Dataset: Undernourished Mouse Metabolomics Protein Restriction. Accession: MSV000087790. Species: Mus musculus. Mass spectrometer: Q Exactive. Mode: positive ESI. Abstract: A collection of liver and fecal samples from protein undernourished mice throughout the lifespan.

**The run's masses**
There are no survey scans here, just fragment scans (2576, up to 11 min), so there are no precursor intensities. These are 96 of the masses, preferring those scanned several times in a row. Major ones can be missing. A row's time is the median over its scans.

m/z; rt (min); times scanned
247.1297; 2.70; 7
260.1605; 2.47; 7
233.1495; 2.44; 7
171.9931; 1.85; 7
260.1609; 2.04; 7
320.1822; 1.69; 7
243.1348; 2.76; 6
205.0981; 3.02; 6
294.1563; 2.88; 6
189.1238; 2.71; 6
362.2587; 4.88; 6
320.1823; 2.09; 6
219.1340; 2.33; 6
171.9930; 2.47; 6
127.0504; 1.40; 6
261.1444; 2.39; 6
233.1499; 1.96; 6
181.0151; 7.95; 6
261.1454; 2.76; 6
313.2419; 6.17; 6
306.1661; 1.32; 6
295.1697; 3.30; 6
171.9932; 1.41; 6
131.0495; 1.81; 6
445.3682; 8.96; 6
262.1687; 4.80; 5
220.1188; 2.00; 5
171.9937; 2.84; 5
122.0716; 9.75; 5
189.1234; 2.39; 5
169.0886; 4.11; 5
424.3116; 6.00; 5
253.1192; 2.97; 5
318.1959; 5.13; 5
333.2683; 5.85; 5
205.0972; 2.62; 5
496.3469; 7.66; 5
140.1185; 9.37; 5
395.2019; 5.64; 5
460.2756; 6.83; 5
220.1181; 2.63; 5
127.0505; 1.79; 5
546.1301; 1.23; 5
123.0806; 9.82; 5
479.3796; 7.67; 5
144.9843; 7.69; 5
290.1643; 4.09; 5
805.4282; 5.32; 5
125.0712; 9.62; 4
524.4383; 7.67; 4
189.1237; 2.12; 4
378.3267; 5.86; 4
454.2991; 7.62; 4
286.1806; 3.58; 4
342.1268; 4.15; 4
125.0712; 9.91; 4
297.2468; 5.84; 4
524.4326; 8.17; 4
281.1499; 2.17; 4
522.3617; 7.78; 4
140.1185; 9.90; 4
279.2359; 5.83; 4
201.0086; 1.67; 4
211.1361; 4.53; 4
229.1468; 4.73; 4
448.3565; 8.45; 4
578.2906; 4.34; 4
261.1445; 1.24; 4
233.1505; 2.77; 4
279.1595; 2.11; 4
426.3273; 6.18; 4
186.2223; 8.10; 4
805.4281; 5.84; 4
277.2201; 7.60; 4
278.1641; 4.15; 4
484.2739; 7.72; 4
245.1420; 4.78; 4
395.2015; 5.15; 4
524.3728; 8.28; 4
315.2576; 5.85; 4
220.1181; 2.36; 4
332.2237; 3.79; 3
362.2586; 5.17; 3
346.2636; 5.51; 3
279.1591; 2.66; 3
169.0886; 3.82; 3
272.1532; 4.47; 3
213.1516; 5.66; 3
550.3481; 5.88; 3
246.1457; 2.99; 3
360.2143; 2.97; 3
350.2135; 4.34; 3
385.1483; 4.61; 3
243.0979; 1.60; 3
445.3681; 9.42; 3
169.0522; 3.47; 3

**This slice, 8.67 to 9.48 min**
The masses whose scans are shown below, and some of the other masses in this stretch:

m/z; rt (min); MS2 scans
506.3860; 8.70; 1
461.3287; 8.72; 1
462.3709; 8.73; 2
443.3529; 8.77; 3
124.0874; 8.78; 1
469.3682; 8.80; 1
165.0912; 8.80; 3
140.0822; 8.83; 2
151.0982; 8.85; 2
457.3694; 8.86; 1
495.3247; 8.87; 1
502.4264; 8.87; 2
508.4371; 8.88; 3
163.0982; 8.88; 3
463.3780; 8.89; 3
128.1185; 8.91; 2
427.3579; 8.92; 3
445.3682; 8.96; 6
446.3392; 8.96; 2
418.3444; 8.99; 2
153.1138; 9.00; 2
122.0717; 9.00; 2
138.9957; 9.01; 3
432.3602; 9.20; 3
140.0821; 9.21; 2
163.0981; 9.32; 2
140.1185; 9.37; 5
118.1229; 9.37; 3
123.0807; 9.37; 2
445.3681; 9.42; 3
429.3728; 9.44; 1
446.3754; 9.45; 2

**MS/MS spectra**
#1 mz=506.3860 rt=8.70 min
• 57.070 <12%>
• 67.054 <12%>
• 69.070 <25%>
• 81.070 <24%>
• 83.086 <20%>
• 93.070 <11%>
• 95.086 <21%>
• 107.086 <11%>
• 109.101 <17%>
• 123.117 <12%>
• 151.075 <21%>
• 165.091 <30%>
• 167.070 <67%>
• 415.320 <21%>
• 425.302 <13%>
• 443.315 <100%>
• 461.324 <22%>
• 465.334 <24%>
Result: Composition C30H52NO5+; not identified further.
Peaks: 57.070: C4H9+; 67.054: C5H7+; 69.070: C5H9+; 81.070: C6H9+; 83.086: C6H11+; 93.070: C7H9+; 95.086: C7H11+; 107.086: C8H11+; 109.101: C8H13+; 123.117: C9H15+; 151.075: C9H11O2+; 165.091: C10H13O2+; 167.070: C9H11O3+; 415.320: C27H43O3+ (loss of C3H9NO2); 443.315: C28H43O4+; 461.324: C28H45O5+ (loss of C2H7N)

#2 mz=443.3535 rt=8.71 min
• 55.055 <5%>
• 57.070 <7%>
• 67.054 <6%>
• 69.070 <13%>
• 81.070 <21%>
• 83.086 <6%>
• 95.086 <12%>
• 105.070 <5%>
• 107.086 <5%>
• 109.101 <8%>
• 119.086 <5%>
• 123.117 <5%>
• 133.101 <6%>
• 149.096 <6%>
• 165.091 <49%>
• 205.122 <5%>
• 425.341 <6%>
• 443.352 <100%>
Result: Composition C29H47O3+; not identified further. Class: Prenol lipids.
Peaks: 55.055: C4H7+; 57.070: C4H9+; 67.054: C5H7+; 69.070: C5H9+; 81.070: C6H9+; 83.086: C6H11+; 95.086: C7H11+; 105.070: C8H9+; 107.086: C8H11+; 109.101: C8H13+; 119.086: C9H11+; 123.117: C9H15+; 133.101: C10H13+; 149.096: C10H13O+; 165.091: C10H13O2+; 205.122: C13H17O2+; 425.341: C29H45O2+ (loss of H2O); 443.352: C29H47O3+ precursor

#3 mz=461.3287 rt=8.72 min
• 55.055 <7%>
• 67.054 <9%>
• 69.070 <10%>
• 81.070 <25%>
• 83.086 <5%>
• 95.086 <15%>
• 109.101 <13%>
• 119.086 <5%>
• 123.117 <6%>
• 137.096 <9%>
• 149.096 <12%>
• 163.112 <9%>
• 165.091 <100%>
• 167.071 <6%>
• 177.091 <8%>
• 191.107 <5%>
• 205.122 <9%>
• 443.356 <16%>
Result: Composition C28H45O5+; not identified further.
Candidates for C28H44O5 [M+H]+, with the chance of each: 0.10 Cc1c(C)c2c(c(C)c1OC(=O)CCC(=O)O)CCC(C)(CCCC(C)CCCC(C)C)O2; 0.04 Cc1c(C)c2c(c(C)c1O)CCC(C)(CCCC(C)CCCC(C)CCCC(=O)C(=O)O)O2 (in silico); 0.04 Cc1c(C)c(C(CC(=O)O)C(=O)O)c(C)c2c1OC(C)(CCCC(C)CCCC(C)C)CC2; 0.82 not listed
Peaks: 55.055: C4H7+; 67.054: C5H7+; 69.070: C5H9+; 81.070: C6H9+; 83.086: C6H11+; 95.086: C7H11+; 109.101: C8H13+; 119.086: C9H11+; 123.117: C9H15+; 137.096: C9H13O+; 149.096: C10H13O+; 163.112: C11H15O+; 165.091: C10H13O2+; 167.071: C9H11O3+; 177.091: C11H13O2+; 191.107: C12H15O2+; 205.122: C13H17O2+

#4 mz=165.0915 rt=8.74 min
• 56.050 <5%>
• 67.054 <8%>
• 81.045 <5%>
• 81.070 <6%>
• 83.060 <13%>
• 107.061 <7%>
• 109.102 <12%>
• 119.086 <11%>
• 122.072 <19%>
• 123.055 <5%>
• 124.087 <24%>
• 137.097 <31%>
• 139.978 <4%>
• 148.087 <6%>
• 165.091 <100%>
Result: Composition C10H13O2+; not identified further. Possibly formed in the source.
Peaks: 67.054: C5H7+ (loss of C5H6O2); 81.070: C6H9+ (loss of C4H4O2); 109.102: C8H13+ (loss of C2O2); 119.086: C9H11+ (loss of CH2O2); 122.072: C8H10O+•; 137.097: C9H13O+ (loss of CO); 165.091: C10H13O2+ precursor

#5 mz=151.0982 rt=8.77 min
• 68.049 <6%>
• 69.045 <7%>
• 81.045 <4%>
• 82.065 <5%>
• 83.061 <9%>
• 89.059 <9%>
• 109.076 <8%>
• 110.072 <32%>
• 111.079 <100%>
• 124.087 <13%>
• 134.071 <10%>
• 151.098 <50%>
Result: Composition C7H11N4+; not identified further.
Peaks: 68.049: C4H6N+ (loss of C3H5N3); 69.045: C3H5N2+ (loss of C4H6N2); 81.045: C4H5N2+ (loss of C3H6N2); 82.065: C5H8N+ (loss of C2H3N3); 83.061: C4H7N2+ (loss of C3H4N2); 109.076: C6H9N2+ (loss of CH2N2); 110.072: C5H8N3+ (loss of C2H3N); 124.087: C6H10N3+ (loss of HCN); 134.071: C7H8N3+ (loss of NH3); 151.098: C7H11N4+ precursor

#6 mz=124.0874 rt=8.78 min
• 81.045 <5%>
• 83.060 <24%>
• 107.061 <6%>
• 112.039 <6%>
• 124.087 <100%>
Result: Composition C6H10N3+; not identified further.
Peaks: 81.045: C4H5N2+ (loss of C2H5N); 83.060: C4H7N2+ (loss of C2H3N); 107.061: C6H7N2+ (loss of NH3); 124.087: C6H10N3+ precursor

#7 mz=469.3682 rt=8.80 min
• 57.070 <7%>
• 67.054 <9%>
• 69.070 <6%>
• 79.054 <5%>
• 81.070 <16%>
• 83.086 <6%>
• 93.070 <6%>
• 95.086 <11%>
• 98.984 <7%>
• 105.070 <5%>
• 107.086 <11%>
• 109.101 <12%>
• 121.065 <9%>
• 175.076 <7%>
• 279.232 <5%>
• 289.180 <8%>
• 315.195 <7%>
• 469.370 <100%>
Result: Composition C31H49O3+; not identified further.
Peaks: 57.070: C4H9+; 67.054: C5H7+; 69.070: C5H9+; 79.054: C6H7+; 81.070: C6H9+; 83.086: C6H11+; 93.070: C7H9+; 95.086: C7H11+; 105.070: C8H9+; 107.086: C8H11+; 109.101: C8H13+; 121.065: C8H9O+; 175.076: C11H11O2+; 279.232: C18H31O2+ (loss of C13H18O); 289.180: C18H25O3+ (loss of C13H24); 315.195: C20H27O3+ (loss of C11H22); 469.370: C31H49O3+ precursor

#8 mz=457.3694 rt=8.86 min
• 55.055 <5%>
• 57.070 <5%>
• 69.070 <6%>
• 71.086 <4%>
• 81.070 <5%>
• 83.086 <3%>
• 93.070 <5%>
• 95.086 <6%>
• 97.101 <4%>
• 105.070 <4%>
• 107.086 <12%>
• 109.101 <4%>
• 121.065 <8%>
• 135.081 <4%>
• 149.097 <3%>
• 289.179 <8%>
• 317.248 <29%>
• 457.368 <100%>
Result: Composition C30H49O3+; not identified further.
Peaks: 55.055: C4H7+; 57.070: C4H9+; 69.070: C5H9+; 71.086: C5H11+; 81.070: C6H9+; 83.086: C6H11+; 93.070: C7H9+; 95.086: C7H11+; 97.101: C7H13+; 105.070: C8H9+; 107.086: C8H11+; 109.101: C8H13+; 121.065: C8H9O+; 135.081: C9H11O+; 149.097: C10H13O+; 289.179: C18H25O3+ (loss of C12H24); 317.248: C21H33O2+ (loss of C9H16O); 457.368: C30H49O3+ precursor

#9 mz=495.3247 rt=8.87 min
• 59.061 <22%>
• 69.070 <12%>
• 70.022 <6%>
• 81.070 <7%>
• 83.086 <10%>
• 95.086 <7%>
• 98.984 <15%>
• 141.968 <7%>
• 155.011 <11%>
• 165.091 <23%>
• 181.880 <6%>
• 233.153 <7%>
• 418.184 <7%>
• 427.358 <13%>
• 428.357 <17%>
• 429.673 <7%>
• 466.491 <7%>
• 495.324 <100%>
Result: Composition C30H48KO3+; not identified further. Another ion of the same compound would help confirm this.
Peaks: 69.070: C5H9+; 81.070: C6H9+; 83.086: C6H11+; 95.086: C7H11+; 98.984: C2H4KO2+; 155.011: C5H8KO3+; 165.091: C10H13O2+; 233.153: C15H21O2+; 427.358: C29H47O2+ (loss of CHKO); 495.324: C30H48KO3+ precursor

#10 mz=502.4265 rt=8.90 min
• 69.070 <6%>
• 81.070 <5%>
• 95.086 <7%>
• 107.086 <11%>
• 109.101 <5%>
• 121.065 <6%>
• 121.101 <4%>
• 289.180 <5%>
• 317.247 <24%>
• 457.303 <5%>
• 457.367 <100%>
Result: Composition C32H56NO3+; not identified further.
Peaks: 69.070: C5H9+; 81.070: C6H9+; 95.086: C7H11+; 107.086: C8H11+; 109.101: C8H13+; 121.065: C8H9O+; 121.101: C9H13+; 289.180: C18H25O3+; 317.247: C21H33O2+ (loss of C11H23NO); 457.367: C30H49O3+ (loss of C2H7N)

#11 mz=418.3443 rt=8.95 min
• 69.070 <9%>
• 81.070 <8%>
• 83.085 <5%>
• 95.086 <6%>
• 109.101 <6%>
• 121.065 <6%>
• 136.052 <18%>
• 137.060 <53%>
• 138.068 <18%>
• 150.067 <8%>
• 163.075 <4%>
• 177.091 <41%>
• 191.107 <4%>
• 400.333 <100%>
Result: Level 4: C25H43N3O2 | [M+H]+.
Peaks: 69.070: C5H9+; 81.070: C6H9+; 83.085: C6H11+; 95.086: C7H11+; 109.101: C8H13+; 121.065: C8H9O+; 137.060: C8H9O2+; 163.075: C10H11O2+; 177.091: C11H13O2+; 191.107: C12H15O2+; 400.333: C25H42N3O+ (loss of H2O)

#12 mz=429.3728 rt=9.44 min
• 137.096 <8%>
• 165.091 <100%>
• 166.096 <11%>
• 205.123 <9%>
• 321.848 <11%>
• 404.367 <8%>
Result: Likely formula C29H48O2 ([M+H]+, ion C29H49O2+).
Candidates for C29H48O2 [M+H]+, with the chance of each: 0.19 Cc1c(C)c2c(c(C)c1O)CCC(C)(C=CCC(C)CCCC(C)CCCC(C)C)O2; 0.05 Cc1c(C)c2c(c(C)c1O)CCC(C)(CCCC(C)CCCC(C)CCC1CC1C)O2; 0.04 C=C(C)C(CCC(C)CCCC(C)C)CCC1(C)CCc2c(C)c(O)c(C)c(C)c2O1; 0.03 CCCCCCCCCCCCCC=CCC1(C)CCc2c(C)c(O)c(C)c(C)c2O1; 0.69 not listed
Peaks: 137.096: C9H13O+; 165.091: C10H13O2+; 205.123: C13H17O2+

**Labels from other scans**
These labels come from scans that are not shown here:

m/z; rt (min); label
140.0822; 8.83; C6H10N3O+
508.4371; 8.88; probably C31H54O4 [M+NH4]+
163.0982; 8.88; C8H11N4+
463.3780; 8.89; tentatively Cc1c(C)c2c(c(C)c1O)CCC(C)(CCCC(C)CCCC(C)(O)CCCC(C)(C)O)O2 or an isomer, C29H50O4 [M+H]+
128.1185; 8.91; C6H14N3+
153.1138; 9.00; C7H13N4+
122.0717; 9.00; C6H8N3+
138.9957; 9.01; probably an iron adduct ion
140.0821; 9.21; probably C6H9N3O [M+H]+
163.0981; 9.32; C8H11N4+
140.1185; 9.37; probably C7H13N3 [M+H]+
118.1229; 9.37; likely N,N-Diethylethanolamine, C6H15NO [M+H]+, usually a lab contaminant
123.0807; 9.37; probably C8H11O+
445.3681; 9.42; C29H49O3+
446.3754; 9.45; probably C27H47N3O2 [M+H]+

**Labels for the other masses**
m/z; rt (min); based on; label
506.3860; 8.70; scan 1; C30H52NO5+
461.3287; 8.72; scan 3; C28H45O5+
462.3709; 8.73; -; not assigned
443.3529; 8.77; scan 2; C29H47O3+
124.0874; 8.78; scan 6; C6H10N3+
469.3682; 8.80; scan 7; C31H49O3+
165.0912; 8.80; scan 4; C10H13O2+
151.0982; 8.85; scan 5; C7H11N4+
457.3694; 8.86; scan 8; C30H49O3+
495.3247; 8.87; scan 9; probably C30H48KO3+
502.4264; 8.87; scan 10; C32H56NO3+
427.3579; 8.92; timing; probably [M+H-2H2O]+ of the molecule that gives 463.3780 (C29H50O4)
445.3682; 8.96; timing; probably [M+H-H2O]+ of the molecule that gives 463.3780 (C29H50O4)
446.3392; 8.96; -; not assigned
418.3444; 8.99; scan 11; probably C25H43N3O2 [M+H]+
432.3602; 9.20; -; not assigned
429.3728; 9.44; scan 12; probably C29H48O2 [M+H]+

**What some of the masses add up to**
- At 8.89 min, 3 masses probably come from one molecule, tentatively Cc1c(C)c2c(c(C)c1O)CCC(C)(CCCC(C)CCCC(C)(O)CCCC(C)(C)O)O2 or an isomer (C29H50O4): 463.3780 [M+H]+, 445.3682 [M+H-H2O]+ and 427.3579 [M+H-2H2O]+.